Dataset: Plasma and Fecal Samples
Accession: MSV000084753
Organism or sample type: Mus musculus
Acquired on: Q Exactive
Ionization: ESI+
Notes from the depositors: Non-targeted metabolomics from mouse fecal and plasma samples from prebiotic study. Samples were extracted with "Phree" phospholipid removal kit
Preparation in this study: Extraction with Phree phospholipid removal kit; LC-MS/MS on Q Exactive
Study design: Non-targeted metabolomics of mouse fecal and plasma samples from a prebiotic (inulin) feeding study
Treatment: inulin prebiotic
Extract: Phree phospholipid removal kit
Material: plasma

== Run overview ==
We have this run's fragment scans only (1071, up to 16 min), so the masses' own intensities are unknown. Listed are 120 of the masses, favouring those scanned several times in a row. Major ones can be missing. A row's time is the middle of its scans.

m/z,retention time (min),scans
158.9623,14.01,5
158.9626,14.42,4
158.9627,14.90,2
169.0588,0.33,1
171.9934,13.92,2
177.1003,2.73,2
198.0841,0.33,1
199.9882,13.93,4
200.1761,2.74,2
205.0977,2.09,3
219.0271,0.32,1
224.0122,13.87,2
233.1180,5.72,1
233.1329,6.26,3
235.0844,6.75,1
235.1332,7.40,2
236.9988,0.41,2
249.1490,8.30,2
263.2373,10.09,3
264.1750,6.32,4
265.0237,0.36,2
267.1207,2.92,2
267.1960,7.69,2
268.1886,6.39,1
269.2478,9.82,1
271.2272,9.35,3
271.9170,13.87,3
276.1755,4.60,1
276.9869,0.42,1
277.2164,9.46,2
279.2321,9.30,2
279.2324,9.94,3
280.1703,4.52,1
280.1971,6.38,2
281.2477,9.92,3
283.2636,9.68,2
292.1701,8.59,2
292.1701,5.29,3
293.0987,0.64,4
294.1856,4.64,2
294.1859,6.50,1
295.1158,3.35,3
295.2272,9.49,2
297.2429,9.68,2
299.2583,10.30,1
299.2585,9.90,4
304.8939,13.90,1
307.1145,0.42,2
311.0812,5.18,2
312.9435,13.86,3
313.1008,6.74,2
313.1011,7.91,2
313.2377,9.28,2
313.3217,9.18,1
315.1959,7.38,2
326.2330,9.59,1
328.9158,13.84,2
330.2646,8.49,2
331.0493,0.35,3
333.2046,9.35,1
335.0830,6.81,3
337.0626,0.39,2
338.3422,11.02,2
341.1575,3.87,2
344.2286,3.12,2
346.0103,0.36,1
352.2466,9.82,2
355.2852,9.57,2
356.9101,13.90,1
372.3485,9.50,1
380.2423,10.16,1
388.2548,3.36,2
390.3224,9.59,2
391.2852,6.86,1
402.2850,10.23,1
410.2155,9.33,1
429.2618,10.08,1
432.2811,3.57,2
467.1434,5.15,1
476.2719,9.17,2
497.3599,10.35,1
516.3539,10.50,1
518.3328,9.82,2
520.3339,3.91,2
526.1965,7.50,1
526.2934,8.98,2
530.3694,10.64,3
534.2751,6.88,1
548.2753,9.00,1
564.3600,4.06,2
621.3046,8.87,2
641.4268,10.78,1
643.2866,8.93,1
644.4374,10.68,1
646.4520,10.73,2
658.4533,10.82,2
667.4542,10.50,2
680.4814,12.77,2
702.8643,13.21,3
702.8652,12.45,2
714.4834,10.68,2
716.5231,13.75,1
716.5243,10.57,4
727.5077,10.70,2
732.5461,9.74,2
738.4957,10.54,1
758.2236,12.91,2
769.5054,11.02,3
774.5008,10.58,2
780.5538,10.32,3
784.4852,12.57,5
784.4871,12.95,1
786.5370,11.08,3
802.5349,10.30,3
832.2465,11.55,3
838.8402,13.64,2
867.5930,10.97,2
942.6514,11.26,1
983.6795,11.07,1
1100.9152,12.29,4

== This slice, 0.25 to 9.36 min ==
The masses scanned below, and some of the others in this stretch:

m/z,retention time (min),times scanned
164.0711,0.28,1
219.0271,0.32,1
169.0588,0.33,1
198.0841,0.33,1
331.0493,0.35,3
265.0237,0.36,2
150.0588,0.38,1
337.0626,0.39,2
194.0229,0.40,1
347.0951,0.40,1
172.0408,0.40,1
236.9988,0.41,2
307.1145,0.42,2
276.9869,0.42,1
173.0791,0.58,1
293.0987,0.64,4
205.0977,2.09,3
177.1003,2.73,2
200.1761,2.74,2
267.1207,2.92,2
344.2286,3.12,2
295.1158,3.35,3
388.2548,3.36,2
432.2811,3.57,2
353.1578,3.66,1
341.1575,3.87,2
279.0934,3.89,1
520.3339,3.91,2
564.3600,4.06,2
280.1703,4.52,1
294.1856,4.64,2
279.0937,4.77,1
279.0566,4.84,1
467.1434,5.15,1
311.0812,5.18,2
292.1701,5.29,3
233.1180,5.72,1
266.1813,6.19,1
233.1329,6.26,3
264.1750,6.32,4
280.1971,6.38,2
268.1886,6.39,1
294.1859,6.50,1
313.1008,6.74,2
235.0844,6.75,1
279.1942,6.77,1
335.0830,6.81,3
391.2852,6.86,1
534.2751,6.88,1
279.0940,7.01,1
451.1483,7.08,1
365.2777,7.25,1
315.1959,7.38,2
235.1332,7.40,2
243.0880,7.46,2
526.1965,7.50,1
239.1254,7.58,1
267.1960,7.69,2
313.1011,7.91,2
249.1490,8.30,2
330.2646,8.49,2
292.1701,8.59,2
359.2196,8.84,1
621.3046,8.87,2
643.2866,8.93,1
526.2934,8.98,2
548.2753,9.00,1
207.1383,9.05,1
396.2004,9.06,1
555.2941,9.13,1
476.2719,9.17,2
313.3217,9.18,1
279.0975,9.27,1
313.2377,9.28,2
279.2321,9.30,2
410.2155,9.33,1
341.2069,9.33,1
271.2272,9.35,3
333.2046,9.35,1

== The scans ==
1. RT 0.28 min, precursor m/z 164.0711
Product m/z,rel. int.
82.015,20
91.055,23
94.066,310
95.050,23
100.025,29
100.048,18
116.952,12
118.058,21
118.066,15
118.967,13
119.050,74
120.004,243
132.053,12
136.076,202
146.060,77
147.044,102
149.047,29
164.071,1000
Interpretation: Likely formula C9H9NO2 ([M+H]+, ion C9H10NO2+).
Peak assignments: 164.071 = C9H10NO2+ (precursor); 147.044 = C9H7O2+ loss of NH3; 146.060 = C9H8NO+ loss of H2O; 136.076 = C8H10NO+ loss of CO; 119.050 = C8H7O+ loss of CH3NO; 118.066 = C8H8N+ loss of CH2O2; 95.050 = C6H7O+ loss of C3H3NO; 94.066 = C6H8N+ loss of C3H2O2; 91.055 = C7H7+ loss of C2H3NO2

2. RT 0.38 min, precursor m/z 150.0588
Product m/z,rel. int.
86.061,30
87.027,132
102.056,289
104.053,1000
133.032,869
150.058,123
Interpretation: C5H11NO2S, seen as [M+H]+; assigned to Methionine, CSCCC(N)C(=O)O. Class: Carboxylic acids and derivatives.
Peak assignments: 150.058 = C5H12NO2S+ (precursor); 133.032 = C5H9O2S+ loss of NH3; 104.053 = C4H10NS+ loss of CH2O2; 102.056 = C4H8NO2+ loss of CH4S; 87.027 = C4H7S+ loss of CH5NO2
Chance of each structure for C5H11NO2S [M+H]+: Methionine, CSCCC(N)C(=O)O: 91%; other: 9%

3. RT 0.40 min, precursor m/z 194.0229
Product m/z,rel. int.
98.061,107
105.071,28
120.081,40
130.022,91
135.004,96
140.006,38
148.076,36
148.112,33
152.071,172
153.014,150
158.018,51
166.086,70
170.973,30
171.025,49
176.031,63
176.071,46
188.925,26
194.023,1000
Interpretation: Elutes with scan 2, and together they fit one molecule, C5H11NO2S, as [M+H]+ there and [M+2Na-H]+ here. Going by this scan only: Fragments with one fitting formula: 98.061 C5H8NO+.

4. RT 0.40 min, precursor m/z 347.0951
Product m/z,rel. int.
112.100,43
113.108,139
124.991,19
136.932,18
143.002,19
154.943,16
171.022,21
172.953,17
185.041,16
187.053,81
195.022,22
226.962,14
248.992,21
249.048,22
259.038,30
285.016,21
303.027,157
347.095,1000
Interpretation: Best ion formula, uncertain: C12H20NaO10+. This ion alone may not settle the call.

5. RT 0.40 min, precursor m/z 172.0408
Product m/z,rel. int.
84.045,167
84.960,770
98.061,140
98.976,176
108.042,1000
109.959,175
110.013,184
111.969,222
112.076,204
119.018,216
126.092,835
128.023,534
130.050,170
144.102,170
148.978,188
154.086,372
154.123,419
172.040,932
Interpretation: Comes out with scan 2, and together they fit one molecule, C5H11NO2S, as [M+H]+ there and [M+Na]+ here. The ion is then C5H11NNaO2S+.

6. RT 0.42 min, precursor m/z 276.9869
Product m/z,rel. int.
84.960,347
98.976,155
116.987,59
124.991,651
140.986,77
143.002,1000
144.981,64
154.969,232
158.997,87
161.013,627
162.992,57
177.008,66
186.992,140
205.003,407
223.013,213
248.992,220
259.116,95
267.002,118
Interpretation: Probably not a sample metabolite as such: calcium adduct ion, CaC7H9O9+.

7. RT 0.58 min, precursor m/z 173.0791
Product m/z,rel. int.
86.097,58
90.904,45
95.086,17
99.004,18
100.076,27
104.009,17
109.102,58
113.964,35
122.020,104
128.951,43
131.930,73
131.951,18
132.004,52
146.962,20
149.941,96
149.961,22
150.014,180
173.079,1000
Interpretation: Fragments with one fitting formula: 100.076 C5H10NO+.

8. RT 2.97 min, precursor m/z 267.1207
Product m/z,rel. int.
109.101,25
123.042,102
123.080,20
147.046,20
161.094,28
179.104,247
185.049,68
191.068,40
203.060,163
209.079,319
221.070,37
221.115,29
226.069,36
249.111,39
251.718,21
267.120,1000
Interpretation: Likely formula C12H20O5 ([M+Na]+, ion C12H20NaO5+).
Peak assignments: 267.120 = C12H20NaO5+ (precursor); 249.111 = C12H18NaO4+ loss of H2O; 221.115 = C11H18NaO3+ loss of CH2O2; 209.079 = C9H14NaO4+ loss of C3H6O; 191.068 = C9H12NaO3+ loss of C3H8O2; 179.104 = C9H16NaO2+ loss of C3H4O3; 161.094 = C9H14NaO+ loss of C3H6O4; 123.080 = C8H11O+ loss of C4H9NaO4; 123.042 = C5H8NaO2+ loss of C7H12O3; 109.101 = C8H13+ loss of C4H7NaO5

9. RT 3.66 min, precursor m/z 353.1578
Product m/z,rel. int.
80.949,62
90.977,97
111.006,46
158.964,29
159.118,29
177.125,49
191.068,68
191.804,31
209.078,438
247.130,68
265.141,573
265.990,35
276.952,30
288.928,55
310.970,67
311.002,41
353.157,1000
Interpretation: Likely formula C16H26O7 ([M+Na]+, ion C16H26NaO7+).
Peak assignments: 353.157 = C16H26NaO7+ (precursor); 265.141 = C13H22NaO4+ loss of C3H4O3; 209.078 = C9H14NaO4+ loss of C7H12O3; 191.068 = C9H12NaO3+ loss of C7H14O4; 177.125 = C10H18NaO+ loss of C6H8O6; 159.118 = C12H15+; 111.006 = C3H4NaO3+

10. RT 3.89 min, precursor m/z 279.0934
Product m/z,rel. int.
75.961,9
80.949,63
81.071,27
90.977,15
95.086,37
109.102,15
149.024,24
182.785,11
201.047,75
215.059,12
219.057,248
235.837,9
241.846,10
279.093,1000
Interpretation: Best ion formula, uncertain: C18H16OP+.

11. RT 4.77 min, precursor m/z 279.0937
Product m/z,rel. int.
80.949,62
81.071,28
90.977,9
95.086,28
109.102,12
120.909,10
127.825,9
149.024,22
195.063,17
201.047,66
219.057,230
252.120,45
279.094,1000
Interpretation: Best ion formula, uncertain: C18H16OP+.

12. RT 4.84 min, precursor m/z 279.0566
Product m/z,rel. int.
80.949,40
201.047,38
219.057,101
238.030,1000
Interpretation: Ranked ion formulas (unconfirmed): C9H16N2O4PS+ 0.09.

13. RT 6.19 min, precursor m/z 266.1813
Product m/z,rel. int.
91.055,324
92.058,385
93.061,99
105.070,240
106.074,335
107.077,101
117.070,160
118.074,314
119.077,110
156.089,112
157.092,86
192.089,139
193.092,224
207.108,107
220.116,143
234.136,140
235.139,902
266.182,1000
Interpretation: Neutral losses: CH5N to 235.139, C3H9N to 207.108.

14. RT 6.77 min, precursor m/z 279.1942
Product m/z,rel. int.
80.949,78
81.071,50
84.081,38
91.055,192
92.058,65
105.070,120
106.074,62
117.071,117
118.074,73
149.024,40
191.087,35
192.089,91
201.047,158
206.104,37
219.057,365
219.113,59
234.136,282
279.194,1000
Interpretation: The ion is C20H24N+. The selected precursor is its M+1 isotope peak.

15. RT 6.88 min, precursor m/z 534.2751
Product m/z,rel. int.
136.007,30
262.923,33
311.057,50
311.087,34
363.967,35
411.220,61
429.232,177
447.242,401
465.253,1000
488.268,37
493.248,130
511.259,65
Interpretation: Unknown.

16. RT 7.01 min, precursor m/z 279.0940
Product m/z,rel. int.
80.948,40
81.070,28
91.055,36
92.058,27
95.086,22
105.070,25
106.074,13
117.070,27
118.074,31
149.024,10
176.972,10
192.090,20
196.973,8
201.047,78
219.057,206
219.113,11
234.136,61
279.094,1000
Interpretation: Best ion formula, uncertain: C18H16OP+.

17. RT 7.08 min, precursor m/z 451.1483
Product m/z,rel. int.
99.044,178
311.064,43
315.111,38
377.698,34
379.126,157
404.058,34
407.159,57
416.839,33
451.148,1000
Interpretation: Neutral losses: CO2 to 407.159. Fragments with one fitting formula: 99.044 C5H7O2+.

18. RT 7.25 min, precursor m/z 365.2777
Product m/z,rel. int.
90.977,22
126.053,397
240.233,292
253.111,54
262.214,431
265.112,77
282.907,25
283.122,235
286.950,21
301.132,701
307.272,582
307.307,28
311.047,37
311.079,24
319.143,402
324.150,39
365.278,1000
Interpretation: Best ion formula, uncertain: C19H38N2NaO3+.
Peak assignments: 365.278 = C19H38N2NaO3+ (precursor); 307.272 = C17H36N2NaO+ loss of C2H2O2; 262.214 = C15H29NNaO+ loss of C4H9NO2; 240.233 = C15H30NO+ loss of C4H8NNaO2; 126.053 = C4H9NNaO2+

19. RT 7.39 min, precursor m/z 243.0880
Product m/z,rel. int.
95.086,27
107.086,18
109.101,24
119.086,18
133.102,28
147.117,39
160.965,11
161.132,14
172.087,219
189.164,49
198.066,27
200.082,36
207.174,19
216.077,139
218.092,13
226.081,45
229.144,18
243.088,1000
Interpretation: Tentatively lumichrome, Cc1cc2nc3[nH]c(=O)[nH]c(=O)c3nc2cc1C (C12H10N4O2, [M+H]+). Class: Pteridines and derivatives. This scan alone may not settle the call.
Peak assignments: 243.088 = C12H11N4O2+ (precursor); 216.077 = C11H10N3O2+ loss of HCN; 200.082 = C11H10N3O+ loss of HNCO; 198.066 = C11H8N3O+ loss of CH3NO; 172.087 = C10H10N3+ loss of C2HNO2; 119.086 = C9H11+ loss of C3N4O2
Chance of each structure for C12H10N4O2 [M+H]+: lumichrome, Cc1cc2nc3[nH]c(=O)[nH]c(=O)c3nc2cc1C: 54%; other: 46%

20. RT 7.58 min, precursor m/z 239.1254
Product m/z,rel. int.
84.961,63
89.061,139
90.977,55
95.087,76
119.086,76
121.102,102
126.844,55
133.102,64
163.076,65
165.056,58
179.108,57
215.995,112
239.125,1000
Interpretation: Tentatively Dimethyl azelate, COC(=O)CCCCCCCC(=O)OC (C11H20O4, [M+Na]+). Class: Fatty Acyls. This ion alone may not settle the call.
Peak assignments: 239.125 = C11H20NaO4+ (precursor); 179.108 = C11H15O2+; 133.102 = C10H13+; 121.102 = C9H13+; 119.086 = C9H11+; 95.087 = C7H11+ loss of C4H9NaO4; 89.061 = C4H9O2+ loss of C7H11NaO2

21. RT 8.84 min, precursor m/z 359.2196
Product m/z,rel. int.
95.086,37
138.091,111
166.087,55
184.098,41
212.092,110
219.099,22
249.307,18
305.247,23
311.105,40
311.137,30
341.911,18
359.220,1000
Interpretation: The ion is C20H32NaO4+. This ion alone may not settle the call.

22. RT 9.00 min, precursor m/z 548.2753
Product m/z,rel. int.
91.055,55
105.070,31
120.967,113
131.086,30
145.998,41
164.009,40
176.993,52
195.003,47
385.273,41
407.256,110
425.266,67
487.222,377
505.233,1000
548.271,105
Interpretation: A weak lead: LPE 22:6, C27H44NO7P, [M+Na]+.
Peak assignments: 548.271 = C27H44NNaO7P+ (precursor); 505.233 = C25H39NaO7P+ loss of C2H5N; 487.222 = C25H37NaO6P+ loss of C2H7NO; 407.256 = C25H36NaO3+ loss of C2H8NO4P; 195.003 = C3H9NaO6P+; 176.993 = C3H7NaO5P+; 145.998 = C2H6NNaO3P+; 91.055 = C7H7+

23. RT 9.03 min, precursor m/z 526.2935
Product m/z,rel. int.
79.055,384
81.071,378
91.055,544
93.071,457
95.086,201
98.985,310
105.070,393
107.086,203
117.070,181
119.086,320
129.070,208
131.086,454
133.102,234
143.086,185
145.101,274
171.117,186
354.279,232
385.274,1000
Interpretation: Comes out with scan 22, and together they fit one molecule, C27H44NO7P, as [M+Na]+ there and [M+H]+ here. [M+H]+ of LPE 22:6, C27H44NO7P (rule-based lipid annotation).
Peak assignments: 385.274 = C25H37O3+ loss of C2H8NO4P; 171.117 = C13H15+; 145.101 = C11H13+; 143.086 = C11H11+; 133.102 = C10H13+; 131.086 = C10H11+; 129.070 = C10H9+; 119.086 = C9H11+; 117.070 = C9H9+; 107.086 = C8H11+; 105.070 = C8H9+; 98.985 = H4O4P+; 95.086 = C7H11+; 93.071 = C7H9+; 91.055 = C7H7+; 81.071 = C6H9+; 79.055 = C6H7+

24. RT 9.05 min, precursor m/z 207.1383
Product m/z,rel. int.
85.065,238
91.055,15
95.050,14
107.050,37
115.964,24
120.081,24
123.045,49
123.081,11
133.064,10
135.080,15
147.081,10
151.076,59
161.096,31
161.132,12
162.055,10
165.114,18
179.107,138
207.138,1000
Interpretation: Ranked ion formulas (unconfirmed): C13H19O2+ 0.83. Under C13H19O2+: assigned ions: 179.107 C11H15O2+, 161.132 C12H17+, 161.096 C11H13O+, 151.076 C9H11O2+, 147.081 C10H11O+, 135.080 C9H11O+, 123.081 C8H11O+, 123.045 C7H7O2+, 107.050 C7H7O+, 95.050 C6H7O+, 91.055 C7H7+, 85.065 C5H9O+. Neutral losses: C2H4 to 179.107, C2H6O to 161.096, C4H8 to 151.076.

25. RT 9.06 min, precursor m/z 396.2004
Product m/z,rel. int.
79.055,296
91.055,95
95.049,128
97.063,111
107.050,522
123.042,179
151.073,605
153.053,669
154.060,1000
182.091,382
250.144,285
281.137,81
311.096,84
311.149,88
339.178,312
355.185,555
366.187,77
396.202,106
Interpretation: Neutral losses: C6H10O4 to 250.144. Fragments with one fitting formula: 107.050 C7H7O+, 95.049 C6H7O+, 91.055 C7H7+, 79.055 C6H7+.

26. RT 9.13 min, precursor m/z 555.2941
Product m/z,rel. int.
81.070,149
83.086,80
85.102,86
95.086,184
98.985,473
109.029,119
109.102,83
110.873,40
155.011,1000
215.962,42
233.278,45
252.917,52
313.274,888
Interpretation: Probably LPI 16:0, C25H49O12P, as [M+H-H2O]+.
Peak assignments: 313.274 = C19H37O3+; 155.011 = C3H8O5P+; 109.102 = C8H13+; 109.029 = C6H5O2+; 98.985 = H4O4P+; 95.086 = C7H11+; 85.102 = C6H13+; 83.086 = C6H11+; 81.070 = C6H9+

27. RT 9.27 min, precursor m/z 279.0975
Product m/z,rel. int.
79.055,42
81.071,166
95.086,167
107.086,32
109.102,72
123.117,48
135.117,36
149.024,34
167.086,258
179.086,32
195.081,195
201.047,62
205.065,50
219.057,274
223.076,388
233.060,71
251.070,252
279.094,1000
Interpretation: Fragments with one fitting formula: 135.117 C10H15+, 123.117 C9H15+, 109.102 C8H13+, 107.086 C8H11+, 95.086 C7H11+, 81.071 C6H9+, 79.055 C6H7+.

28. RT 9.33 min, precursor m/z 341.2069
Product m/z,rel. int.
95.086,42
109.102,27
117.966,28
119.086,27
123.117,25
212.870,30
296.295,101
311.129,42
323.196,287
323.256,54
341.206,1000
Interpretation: Fragments with one fitting formula: 123.117 C9H15+, 119.086 C9H11+, 109.102 C8H13+, 95.086 C7H11+.

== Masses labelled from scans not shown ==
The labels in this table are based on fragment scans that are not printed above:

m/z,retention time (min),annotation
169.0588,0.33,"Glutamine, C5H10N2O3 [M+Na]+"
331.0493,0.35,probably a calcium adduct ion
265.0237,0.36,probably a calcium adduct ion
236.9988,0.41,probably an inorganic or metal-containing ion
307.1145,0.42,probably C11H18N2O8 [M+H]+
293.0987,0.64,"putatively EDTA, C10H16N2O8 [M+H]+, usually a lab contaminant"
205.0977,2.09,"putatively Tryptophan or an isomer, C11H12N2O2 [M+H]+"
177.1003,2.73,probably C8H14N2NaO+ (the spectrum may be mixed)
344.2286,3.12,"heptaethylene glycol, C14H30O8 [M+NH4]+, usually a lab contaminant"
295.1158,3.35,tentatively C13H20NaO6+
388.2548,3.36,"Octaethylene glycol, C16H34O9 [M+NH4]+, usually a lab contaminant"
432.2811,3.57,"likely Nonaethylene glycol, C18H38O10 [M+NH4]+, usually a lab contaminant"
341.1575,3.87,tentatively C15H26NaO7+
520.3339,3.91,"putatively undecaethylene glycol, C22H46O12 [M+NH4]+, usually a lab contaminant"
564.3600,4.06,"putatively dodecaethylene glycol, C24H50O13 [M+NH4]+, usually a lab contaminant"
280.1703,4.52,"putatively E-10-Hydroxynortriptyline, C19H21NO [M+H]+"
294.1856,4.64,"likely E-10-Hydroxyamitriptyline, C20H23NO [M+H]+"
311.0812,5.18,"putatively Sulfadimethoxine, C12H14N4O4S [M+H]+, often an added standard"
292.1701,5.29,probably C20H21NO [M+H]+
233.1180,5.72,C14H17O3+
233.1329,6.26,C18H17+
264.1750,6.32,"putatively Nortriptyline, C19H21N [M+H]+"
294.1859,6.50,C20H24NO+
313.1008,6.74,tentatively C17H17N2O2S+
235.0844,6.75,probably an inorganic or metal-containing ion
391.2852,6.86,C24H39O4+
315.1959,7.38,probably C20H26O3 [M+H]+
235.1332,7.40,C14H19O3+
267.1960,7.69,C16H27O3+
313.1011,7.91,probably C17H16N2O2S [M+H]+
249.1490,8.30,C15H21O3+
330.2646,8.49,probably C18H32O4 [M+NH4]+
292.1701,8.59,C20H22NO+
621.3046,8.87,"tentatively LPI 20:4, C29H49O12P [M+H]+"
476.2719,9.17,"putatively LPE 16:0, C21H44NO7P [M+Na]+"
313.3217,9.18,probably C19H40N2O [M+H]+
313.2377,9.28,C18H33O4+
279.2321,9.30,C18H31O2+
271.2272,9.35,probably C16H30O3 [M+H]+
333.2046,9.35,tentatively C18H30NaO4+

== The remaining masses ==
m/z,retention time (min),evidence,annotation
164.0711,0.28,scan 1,probably C9H9NO2 [M+H]+
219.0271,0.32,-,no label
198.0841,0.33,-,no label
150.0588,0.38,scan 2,"Methionine, C5H11NO2S [M+H]+"
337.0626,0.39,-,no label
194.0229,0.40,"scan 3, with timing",probably [M+2Na-H]+ of the molecule that gives 150.0588 (Methionine)
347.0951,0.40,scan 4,tentatively C12H20NaO10+
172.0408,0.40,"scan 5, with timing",probably [M+Na]+ of the molecule that gives 150.0588 (Methionine)
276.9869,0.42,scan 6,probably a calcium adduct ion
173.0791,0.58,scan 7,no label
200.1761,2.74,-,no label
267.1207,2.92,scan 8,probably C12H20O5 [M+Na]+
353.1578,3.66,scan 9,probably C16H26O7 [M+Na]+
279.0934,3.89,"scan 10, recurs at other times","tentatively C18H16OP+ (perhaps background, or a peak's tail)"
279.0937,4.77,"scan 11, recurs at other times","tentatively C18H16OP+ (perhaps background, or a peak's tail)"
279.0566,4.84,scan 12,no label
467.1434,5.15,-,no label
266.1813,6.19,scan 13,no label
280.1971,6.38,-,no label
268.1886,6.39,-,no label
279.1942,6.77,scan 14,perhaps an isotope peak of C20H24N+
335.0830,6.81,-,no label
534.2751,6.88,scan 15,no label
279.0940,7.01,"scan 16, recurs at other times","tentatively C18H16OP+ (perhaps background, or a peak's tail)"
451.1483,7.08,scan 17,no label
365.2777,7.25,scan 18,tentatively C19H38N2NaO3+
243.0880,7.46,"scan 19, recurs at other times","tentatively lumichrome, C12H10N4O2 [M+H]+ (perhaps background, or a peak's tail)"
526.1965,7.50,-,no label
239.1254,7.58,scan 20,"tentatively Dimethyl azelate, C11H20O4 [M+Na]+"
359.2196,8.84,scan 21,probably C20H32NaO4+
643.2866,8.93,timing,probably [M+Na]+ of the molecule that gives 621.3046 (tentatively LPI 20:4)
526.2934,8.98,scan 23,"LPE 22:6, C27H44NO7P [M+H]+"
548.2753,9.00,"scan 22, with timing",probably [M+Na]+ of the molecule that gives 526.2934 (LPE 22:6)
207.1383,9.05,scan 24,no label
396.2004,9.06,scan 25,no label
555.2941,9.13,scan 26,"likely LPI 16:0, C25H49O12P [M+H-H2O]+"
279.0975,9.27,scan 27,no label
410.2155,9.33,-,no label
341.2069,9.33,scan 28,no label

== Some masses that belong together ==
- At 0.38 min, 3 masses probably come from one molecule, Methionine (C5H11NO2S): 150.0588 [M+H]+, 172.0408 [M+Na]+ and 194.0229 [M+2Na-H]+.
- At 8.87 min, 2 masses probably come from one molecule, tentatively LPI 20:4 (C29H49O12P): 621.3046 [M+H]+ and 643.2866 [M+Na]+.
- At 8.98 min, 2 masses probably come from one molecule, LPE 22:6 (C27H44NO7P): 526.2934 [M+H]+ and 548.2753 [M+Na]+.